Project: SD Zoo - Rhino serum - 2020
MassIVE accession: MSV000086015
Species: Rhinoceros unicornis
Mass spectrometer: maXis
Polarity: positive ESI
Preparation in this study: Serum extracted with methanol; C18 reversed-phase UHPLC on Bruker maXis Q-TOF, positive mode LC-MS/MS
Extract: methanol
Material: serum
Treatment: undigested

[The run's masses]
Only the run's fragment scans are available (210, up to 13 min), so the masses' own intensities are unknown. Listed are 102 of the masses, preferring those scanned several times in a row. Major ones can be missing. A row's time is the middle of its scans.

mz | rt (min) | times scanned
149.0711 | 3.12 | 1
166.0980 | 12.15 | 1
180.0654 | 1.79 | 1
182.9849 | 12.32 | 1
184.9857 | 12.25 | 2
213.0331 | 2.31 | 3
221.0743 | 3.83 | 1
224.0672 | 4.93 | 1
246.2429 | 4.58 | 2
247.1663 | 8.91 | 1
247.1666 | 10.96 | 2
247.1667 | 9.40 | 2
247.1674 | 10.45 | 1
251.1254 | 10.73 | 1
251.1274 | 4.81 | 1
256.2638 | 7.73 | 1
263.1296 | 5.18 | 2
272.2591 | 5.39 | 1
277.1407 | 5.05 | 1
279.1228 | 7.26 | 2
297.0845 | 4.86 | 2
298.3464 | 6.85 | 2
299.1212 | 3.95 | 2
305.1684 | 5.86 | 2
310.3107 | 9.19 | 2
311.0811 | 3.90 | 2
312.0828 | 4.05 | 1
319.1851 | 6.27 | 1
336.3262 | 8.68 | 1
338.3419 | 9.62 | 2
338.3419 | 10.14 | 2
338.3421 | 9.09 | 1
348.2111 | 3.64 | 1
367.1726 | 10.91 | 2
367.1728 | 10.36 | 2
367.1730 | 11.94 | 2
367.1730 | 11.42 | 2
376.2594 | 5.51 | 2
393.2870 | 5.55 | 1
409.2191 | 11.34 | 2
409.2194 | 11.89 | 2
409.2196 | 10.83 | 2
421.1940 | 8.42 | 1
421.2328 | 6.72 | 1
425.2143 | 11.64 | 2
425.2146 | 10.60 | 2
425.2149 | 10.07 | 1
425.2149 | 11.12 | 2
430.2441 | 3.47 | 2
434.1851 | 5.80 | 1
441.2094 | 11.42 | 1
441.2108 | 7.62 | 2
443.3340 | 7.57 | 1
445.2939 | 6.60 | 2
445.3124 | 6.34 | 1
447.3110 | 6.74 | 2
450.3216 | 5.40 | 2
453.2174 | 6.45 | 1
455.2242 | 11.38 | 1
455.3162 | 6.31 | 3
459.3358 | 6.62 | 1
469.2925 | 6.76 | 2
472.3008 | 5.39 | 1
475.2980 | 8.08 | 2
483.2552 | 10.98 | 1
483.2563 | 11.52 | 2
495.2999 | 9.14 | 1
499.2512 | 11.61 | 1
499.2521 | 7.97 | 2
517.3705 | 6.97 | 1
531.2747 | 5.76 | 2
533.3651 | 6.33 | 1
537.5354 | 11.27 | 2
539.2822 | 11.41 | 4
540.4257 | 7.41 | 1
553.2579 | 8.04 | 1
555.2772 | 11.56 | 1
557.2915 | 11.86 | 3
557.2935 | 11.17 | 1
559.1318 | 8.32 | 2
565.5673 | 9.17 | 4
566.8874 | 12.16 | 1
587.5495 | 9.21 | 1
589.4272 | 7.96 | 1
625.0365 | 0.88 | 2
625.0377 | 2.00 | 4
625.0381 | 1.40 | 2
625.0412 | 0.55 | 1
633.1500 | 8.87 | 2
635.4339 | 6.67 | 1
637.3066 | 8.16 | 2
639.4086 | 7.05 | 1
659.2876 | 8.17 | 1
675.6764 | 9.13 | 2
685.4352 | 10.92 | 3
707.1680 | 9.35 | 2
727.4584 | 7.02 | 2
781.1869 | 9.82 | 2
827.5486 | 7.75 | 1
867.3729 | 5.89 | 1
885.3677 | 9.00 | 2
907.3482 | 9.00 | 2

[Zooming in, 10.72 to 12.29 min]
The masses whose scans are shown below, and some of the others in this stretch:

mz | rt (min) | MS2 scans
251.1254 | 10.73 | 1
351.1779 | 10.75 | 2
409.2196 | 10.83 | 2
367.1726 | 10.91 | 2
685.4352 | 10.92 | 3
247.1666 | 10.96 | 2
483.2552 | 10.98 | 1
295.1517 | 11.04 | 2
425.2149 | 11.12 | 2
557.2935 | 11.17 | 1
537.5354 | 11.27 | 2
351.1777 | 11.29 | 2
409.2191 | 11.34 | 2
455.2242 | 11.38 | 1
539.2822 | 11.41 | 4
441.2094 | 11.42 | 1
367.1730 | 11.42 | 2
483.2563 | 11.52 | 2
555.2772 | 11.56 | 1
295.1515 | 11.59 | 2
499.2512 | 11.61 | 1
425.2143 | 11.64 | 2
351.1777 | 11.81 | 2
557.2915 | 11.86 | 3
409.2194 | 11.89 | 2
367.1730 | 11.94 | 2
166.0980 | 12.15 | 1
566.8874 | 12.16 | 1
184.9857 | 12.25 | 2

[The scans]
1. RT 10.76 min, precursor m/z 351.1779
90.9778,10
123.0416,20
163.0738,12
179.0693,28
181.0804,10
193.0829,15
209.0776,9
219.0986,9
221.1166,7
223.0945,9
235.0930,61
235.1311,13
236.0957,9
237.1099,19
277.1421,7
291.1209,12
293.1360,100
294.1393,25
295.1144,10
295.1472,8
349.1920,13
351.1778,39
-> C17H28NaO6+; most likely C17H28O6 as [M+Na]+. No structure assigned. (p = 0.84).
Annotated peaks: 163.0738 = C8H12NaO2+; 193.0829 = C9H14NaO3+; 209.0776 = C9H14NaO4+; 219.0986 = C11H16NaO3+; 221.1166 = C13H17O3+; 223.0945 = C10H16NaO4+; 235.0930 = C11H16NaO4+; 235.1311 = C12H20NaO3+; 237.1099 = C11H18NaO4+; 291.1209 = C14H20NaO5+; 293.1360 = C14H22NaO5+; 295.1144 = C13H20NaO6+; 351.1778 = C17H28NaO6+ (precursor)

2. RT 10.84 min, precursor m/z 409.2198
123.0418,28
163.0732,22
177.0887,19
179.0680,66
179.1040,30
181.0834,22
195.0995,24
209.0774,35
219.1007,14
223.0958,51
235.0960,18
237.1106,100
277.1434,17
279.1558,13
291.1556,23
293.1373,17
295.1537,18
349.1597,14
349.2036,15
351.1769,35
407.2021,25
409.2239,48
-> Tentative composition C20H34NaO7+. This scan alone may not settle the call. (p = 0.73).
Annotated peaks: 163.0732 = C8H12NaO2+; 177.0887 = C9H14NaO2+; 179.0680 = C8H12NaO3+; 179.1040 = C9H16NaO2+; 181.0834 = C8H14NaO3+; 195.0995 = C9H16NaO3+; 209.0774 = C9H14NaO4+; 237.1106 = C11H18NaO4+; 279.1558 = C14H24NaO4+; 291.1556 = C15H24NaO4+; 293.1373 = C14H22NaO5+; 349.2036 = C20H29O5+; 351.1769 = C17H28NaO6+; 409.2239 = C20H34NaO7+ (precursor)

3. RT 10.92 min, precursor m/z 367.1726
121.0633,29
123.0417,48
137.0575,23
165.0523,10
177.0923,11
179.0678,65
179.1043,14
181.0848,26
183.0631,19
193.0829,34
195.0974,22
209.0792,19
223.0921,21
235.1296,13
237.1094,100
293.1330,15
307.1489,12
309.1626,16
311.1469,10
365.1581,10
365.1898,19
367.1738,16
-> C17H28NaO7+; most likely C17H28O7 as [M+Na]+. No structure assigned. This scan alone may not settle the call. (p = 0.79).
Annotated peaks: 121.0633 = C6H10NaO+; 137.0575 = C6H10NaO2+; 165.0523 = C7H10NaO3+; 177.0923 = C11H13O2+; 179.0678 = C8H12NaO3+; 179.1043 = C9H16NaO2+; 181.0848 = C8H14NaO3+; 183.0631 = C7H12NaO4+; 193.0829 = C9H14NaO3+; 209.0792 = C9H14NaO4+; 235.1296 = C12H20NaO3+; 237.1094 = C11H18NaO4+; 311.1469 = C14H24NaO6+; 367.1738 = C17H28NaO7+ (precursor)

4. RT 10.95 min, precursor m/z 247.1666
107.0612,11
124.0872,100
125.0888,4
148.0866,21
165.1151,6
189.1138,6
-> Tentative composition C12H19N6+. (p = 0.74).
Annotated peaks: 107.0612 = C6H7N2+; 124.0872 = C6H10N3+; 148.0866 = C8H10N3+; 189.1138 = C10H13N4+

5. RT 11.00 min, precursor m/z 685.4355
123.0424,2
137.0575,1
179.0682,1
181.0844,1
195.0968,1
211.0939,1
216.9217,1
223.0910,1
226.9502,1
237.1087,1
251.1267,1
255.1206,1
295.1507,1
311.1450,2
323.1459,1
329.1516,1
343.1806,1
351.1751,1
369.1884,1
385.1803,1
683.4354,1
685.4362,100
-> Ion formula C42H63NaO4P+; adduct and structure open. This ion alone may not settle the call.

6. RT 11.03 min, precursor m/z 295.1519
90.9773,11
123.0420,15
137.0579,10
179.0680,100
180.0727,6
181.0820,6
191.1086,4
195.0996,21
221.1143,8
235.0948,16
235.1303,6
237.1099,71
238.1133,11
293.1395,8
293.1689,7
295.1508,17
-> Tentative composition C14H24NaO5+. (p = 0.80).
Structure candidates for C14H24O5 [M+Na]+, most likely first: 0.16 1,2-bis[(4S)-2,2-dimethyl-1,3-dioxolan-4-yl]but-3-en-2-ol, C=CC(O)(CC1COC(C)(C)O1)C1COC(C)(C)O1; 0.84 none of these
Annotated peaks: 137.0579 = C6H10NaO2+; 179.0680 = C8H12NaO3+; 195.0996 = C9H16NaO3+; 221.1143 = C11H18NaO3+; 235.0948 = C11H16NaO4+; 235.1303 = C12H20NaO3+; 237.1099 = C11H18NaO4+; 295.1508 = C14H24NaO5+ (precursor)

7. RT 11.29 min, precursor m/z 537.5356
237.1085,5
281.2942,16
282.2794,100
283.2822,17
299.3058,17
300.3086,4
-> C34H69N2O2+; most likely C34H68N2O2 as [M+H]+. No structure assigned. This scan alone may not settle the call. (p = 0.93).
Structure candidates for C34H68N2O2 [M+H]+, most likely first: 0.44 N-[2-(hexadecanoylamino)ethyl]hexadecanamide, CCCCCCCCCCCCCCCC(=O)NCCNC(=O)CCCCCCCCCCCCCCC; 0.56 none of these
Annotated peaks: 281.2942 = C18H37N2+; 282.2794 = C18H36NO+; 299.3058 = C18H39N2O+

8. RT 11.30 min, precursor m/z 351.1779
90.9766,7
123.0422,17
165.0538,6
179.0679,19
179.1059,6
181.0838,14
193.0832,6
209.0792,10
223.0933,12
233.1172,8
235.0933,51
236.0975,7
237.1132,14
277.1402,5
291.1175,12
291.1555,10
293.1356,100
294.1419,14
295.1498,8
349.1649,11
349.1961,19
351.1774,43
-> C17H28NaO6+; most likely C17H28O6 as [M+Na]+. No structure assigned. (p = 0.83).
Annotated peaks: 165.0538 = C9H9O3+; 179.0679 = C8H12NaO3+; 179.1059 = C11H15O2+; 181.0838 = C8H14NaO3+; 193.0832 = C9H14NaO3+; 209.0792 = C9H14NaO4+; 223.0933 = C10H16NaO4+; 233.1172 = C14H17O3+; 235.0933 = C11H16NaO4+; 237.1132 = C13H17O4+; 277.1402 = C14H22NaO4+; 291.1555 = C15H24NaO4+; 293.1356 = C14H22NaO5+; 351.1774 = C17H28NaO6+ (precursor)

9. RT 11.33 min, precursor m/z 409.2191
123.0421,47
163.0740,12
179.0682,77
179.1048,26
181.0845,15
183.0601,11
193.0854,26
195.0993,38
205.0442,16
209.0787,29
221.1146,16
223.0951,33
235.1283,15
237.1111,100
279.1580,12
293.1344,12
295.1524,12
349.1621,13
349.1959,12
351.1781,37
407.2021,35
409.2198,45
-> Tentative composition C20H34NaO7+. This spectrum alone may not be enough to confirm it. (p = 0.51).
Annotated peaks: 163.0740 = C8H12NaO2+; 179.0682 = C8H12NaO3+; 179.1048 = C9H16NaO2+; 181.0845 = C8H14NaO3+; 193.0854 = C11H13O3+; 195.0993 = C9H16NaO3+; 209.0787 = C9H14NaO4+; 221.1146 = C11H18NaO3+; 223.0951 = C10H16NaO4+; 293.1344 = C14H22NaO5+; 349.1621 = C17H26NaO6+; 351.1781 = C17H28NaO6+; 409.2198 = C20H34NaO7+ (precursor)

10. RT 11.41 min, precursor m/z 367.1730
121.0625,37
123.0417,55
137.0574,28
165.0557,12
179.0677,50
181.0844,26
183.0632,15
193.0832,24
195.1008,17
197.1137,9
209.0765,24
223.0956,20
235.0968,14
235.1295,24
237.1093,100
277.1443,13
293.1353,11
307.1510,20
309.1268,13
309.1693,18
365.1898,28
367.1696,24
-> C17H28NaO7+; most likely C17H28O7 as [M+Na]+. No structure assigned. This scan alone may not settle the call. (p = 0.78).
Annotated peaks: 121.0625 = C6H10NaO+; 137.0574 = C6H10NaO2+; 165.0557 = C9H9O3+; 179.0677 = C8H12NaO3+; 181.0844 = C8H14NaO3+; 183.0632 = C7H12NaO4+; 193.0832 = C9H14NaO3+; 195.1008 = C11H15O3+; 235.1295 = C12H20NaO3+; 237.1093 = C11H18NaO4+; 277.1443 = C16H21O4+; 293.1353 = C14H22NaO5+; 307.1510 = C15H24NaO5+; 367.1696 = C17H28NaO7+ (precursor)

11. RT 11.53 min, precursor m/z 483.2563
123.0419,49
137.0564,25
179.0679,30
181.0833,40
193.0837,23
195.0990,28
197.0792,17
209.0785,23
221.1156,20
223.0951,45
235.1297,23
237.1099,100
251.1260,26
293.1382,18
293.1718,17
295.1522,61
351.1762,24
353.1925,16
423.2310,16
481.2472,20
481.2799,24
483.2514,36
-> Ranked ion formulas (unconfirmed): C23H40NaO9+ 0.16.

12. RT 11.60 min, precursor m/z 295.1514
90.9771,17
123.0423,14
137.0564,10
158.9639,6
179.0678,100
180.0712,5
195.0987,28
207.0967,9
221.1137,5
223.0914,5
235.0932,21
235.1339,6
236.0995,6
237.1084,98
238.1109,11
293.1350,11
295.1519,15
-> Tentative composition C14H24NaO5+. (p = 0.80).
Structure candidates for C14H24O5 [M+Na]+, most likely first: 0.16 1,2-bis[(4S)-2,2-dimethyl-1,3-dioxolan-4-yl]but-3-en-2-ol, C=CC(O)(CC1COC(C)(C)O1)C1COC(C)(C)O1; 0.84 none of these
Annotated peaks: 137.0564 = C6H10NaO2+; 179.0678 = C8H12NaO3+; 195.0987 = C9H16NaO3+; 221.1137 = C11H18NaO3+; 235.0932 = C11H16NaO4+; 235.1339 = C14H19O3+; 237.1084 = C11H18NaO4+; 295.1519 = C14H24NaO5+ (precursor)

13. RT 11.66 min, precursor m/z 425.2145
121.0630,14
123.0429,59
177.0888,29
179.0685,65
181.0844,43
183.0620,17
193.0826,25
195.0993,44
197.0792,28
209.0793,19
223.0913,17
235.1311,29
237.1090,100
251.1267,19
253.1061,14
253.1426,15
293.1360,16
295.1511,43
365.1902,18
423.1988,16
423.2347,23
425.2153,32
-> C20H34NaO8+; most likely C20H34O8 as [M+Na]+. No structure assigned. (p = 0.90).
Annotated peaks: 121.0630 = C6H10NaO+; 177.0888 = C9H14NaO2+; 179.0685 = C8H12NaO3+; 181.0844 = C8H14NaO3+; 183.0620 = C7H12NaO4+; 193.0826 = C9H14NaO3+; 195.0993 = C9H16NaO3+; 197.0792 = C8H14NaO4+; 209.0793 = C9H14NaO4+; 235.1311 = C12H20NaO3+; 237.1090 = C11H18NaO4+; 293.1360 = C14H22NaO5+; 295.1511 = C14H24NaO5+; 425.2153 = C20H34NaO8+ (precursor)

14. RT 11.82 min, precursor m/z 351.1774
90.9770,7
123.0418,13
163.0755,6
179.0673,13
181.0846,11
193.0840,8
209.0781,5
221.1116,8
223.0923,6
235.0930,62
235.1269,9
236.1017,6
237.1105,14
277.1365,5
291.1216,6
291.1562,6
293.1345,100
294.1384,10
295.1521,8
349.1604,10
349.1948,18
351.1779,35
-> C17H28NaO6+; most likely C17H28O6 as [M+Na]+. No structure assigned. (p = 0.83).
Annotated peaks: 163.0755 = C10H11O2+; 179.0673 = C8H12NaO3+; 181.0846 = C8H14NaO3+; 193.0840 = C9H14NaO3+; 209.0781 = C9H14NaO4+; 235.0930 = C11H16NaO4+; 237.1105 = C11H18NaO4+; 291.1216 = C14H20NaO5+; 291.1562 = C15H24NaO4+; 293.1345 = C14H22NaO5+; 295.1521 = C14H24NaO5+; 351.1779 = C17H28NaO6+ (precursor)

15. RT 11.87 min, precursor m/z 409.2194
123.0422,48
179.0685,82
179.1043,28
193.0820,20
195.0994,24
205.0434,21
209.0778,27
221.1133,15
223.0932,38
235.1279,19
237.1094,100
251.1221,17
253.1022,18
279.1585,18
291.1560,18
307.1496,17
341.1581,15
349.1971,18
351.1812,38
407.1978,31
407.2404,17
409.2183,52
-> Losses from the precursor: C2H4O2 to 349.1971, C5H8 to 341.1581.

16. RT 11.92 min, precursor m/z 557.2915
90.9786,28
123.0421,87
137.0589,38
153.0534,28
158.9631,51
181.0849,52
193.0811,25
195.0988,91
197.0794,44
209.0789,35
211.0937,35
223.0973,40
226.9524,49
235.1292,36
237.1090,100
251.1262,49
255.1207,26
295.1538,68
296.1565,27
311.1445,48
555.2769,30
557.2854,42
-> Not annotated.

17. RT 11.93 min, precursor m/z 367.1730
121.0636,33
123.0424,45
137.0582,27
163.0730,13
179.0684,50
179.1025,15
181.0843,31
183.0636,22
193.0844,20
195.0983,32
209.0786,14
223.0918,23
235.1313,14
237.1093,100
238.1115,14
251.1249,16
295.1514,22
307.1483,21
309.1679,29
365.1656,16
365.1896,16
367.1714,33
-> Tentative composition C17H28NaO7+. This spectrum alone may not be enough to confirm it. (p = 0.70).
Annotated peaks: 121.0636 = C6H10NaO+; 137.0582 = C6H10NaO2+; 163.0730 = C8H12NaO2+; 179.0684 = C8H12NaO3+; 181.0843 = C8H14NaO3+; 183.0636 = C7H12NaO4+; 193.0844 = C9H14NaO3+; 195.0983 = C9H16NaO3+; 209.0786 = C9H14NaO4+; 235.1313 = C12H20NaO3+; 237.1093 = C11H18NaO4+; 251.1249 = C12H20NaO4+; 295.1514 = C14H24NaO5+; 309.1679 = C15H26NaO5+

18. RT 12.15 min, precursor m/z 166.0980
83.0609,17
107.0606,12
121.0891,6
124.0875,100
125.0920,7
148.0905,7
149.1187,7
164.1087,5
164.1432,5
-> C8H12N3O+; most likely C8H11N3O as [M+H]+. No structure assigned. (p = 0.95). Class: Organonitrogen compounds.
Structure candidates for C8H11N3O [M+H]+, most likely first: 0.05 N-(4,6-dimethylpyrimidin-2-yl)acetamide, CC(=O)Nc1nc(C)cc(C)n1; 0.05 N-(2,5-dimethylpyrimidin-4-yl)acetamide, CC(=O)Nc1nc(C)ncc1C (in silico); 0.90 none of these
Annotated peaks: 83.0609 = C4H7N2+; 107.0606 = C6H7N2+; 124.0875 = C6H10N3+

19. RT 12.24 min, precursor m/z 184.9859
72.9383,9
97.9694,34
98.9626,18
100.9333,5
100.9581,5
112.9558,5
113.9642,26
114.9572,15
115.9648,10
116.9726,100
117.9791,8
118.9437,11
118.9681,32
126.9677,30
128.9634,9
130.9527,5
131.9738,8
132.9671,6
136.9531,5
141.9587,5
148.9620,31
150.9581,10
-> Reads as inorganic or metal-containing ion. (p = 0.80)

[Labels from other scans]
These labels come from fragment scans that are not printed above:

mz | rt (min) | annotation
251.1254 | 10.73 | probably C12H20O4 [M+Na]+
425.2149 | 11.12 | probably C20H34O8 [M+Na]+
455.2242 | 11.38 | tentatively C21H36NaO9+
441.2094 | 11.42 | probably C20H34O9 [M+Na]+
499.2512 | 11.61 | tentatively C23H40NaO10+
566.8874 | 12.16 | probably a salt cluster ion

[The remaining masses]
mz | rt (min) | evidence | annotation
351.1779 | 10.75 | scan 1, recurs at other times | probably C17H28O6 [M+Na]+ (perhaps background, or a peak's tail)
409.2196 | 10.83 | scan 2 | tentatively C20H34NaO7+
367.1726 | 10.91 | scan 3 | probably C17H28O7 [M+Na]+
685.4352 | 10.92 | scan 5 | probably C42H63NaO4P+
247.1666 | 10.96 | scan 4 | tentatively C12H19N6+
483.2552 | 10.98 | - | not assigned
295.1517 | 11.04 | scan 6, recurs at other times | tentatively C14H24NaO5+ (perhaps background, or a peak's tail)
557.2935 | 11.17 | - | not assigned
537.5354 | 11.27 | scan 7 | probably C34H68N2O2 [M+H]+
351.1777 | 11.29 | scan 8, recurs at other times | probably C17H28O6 [M+Na]+ (perhaps background, or a peak's tail)
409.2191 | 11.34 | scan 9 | tentatively C20H34NaO7+
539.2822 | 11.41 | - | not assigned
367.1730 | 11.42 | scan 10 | probably C17H28O7 [M+Na]+
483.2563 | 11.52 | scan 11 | not assigned
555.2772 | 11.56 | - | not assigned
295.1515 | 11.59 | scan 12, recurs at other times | tentatively C14H24NaO5+ (perhaps background, or a peak's tail)
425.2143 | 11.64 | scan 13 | probably C20H34O8 [M+Na]+
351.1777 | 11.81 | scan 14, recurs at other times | probably C17H28O6 [M+Na]+ (perhaps background, or a peak's tail)
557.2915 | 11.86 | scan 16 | not assigned
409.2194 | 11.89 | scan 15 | not assigned
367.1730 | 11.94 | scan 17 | tentatively C17H28NaO7+
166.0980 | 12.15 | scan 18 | probably C8H11N3O [M+H]+
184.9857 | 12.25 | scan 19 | probably an inorganic or metal-containing ion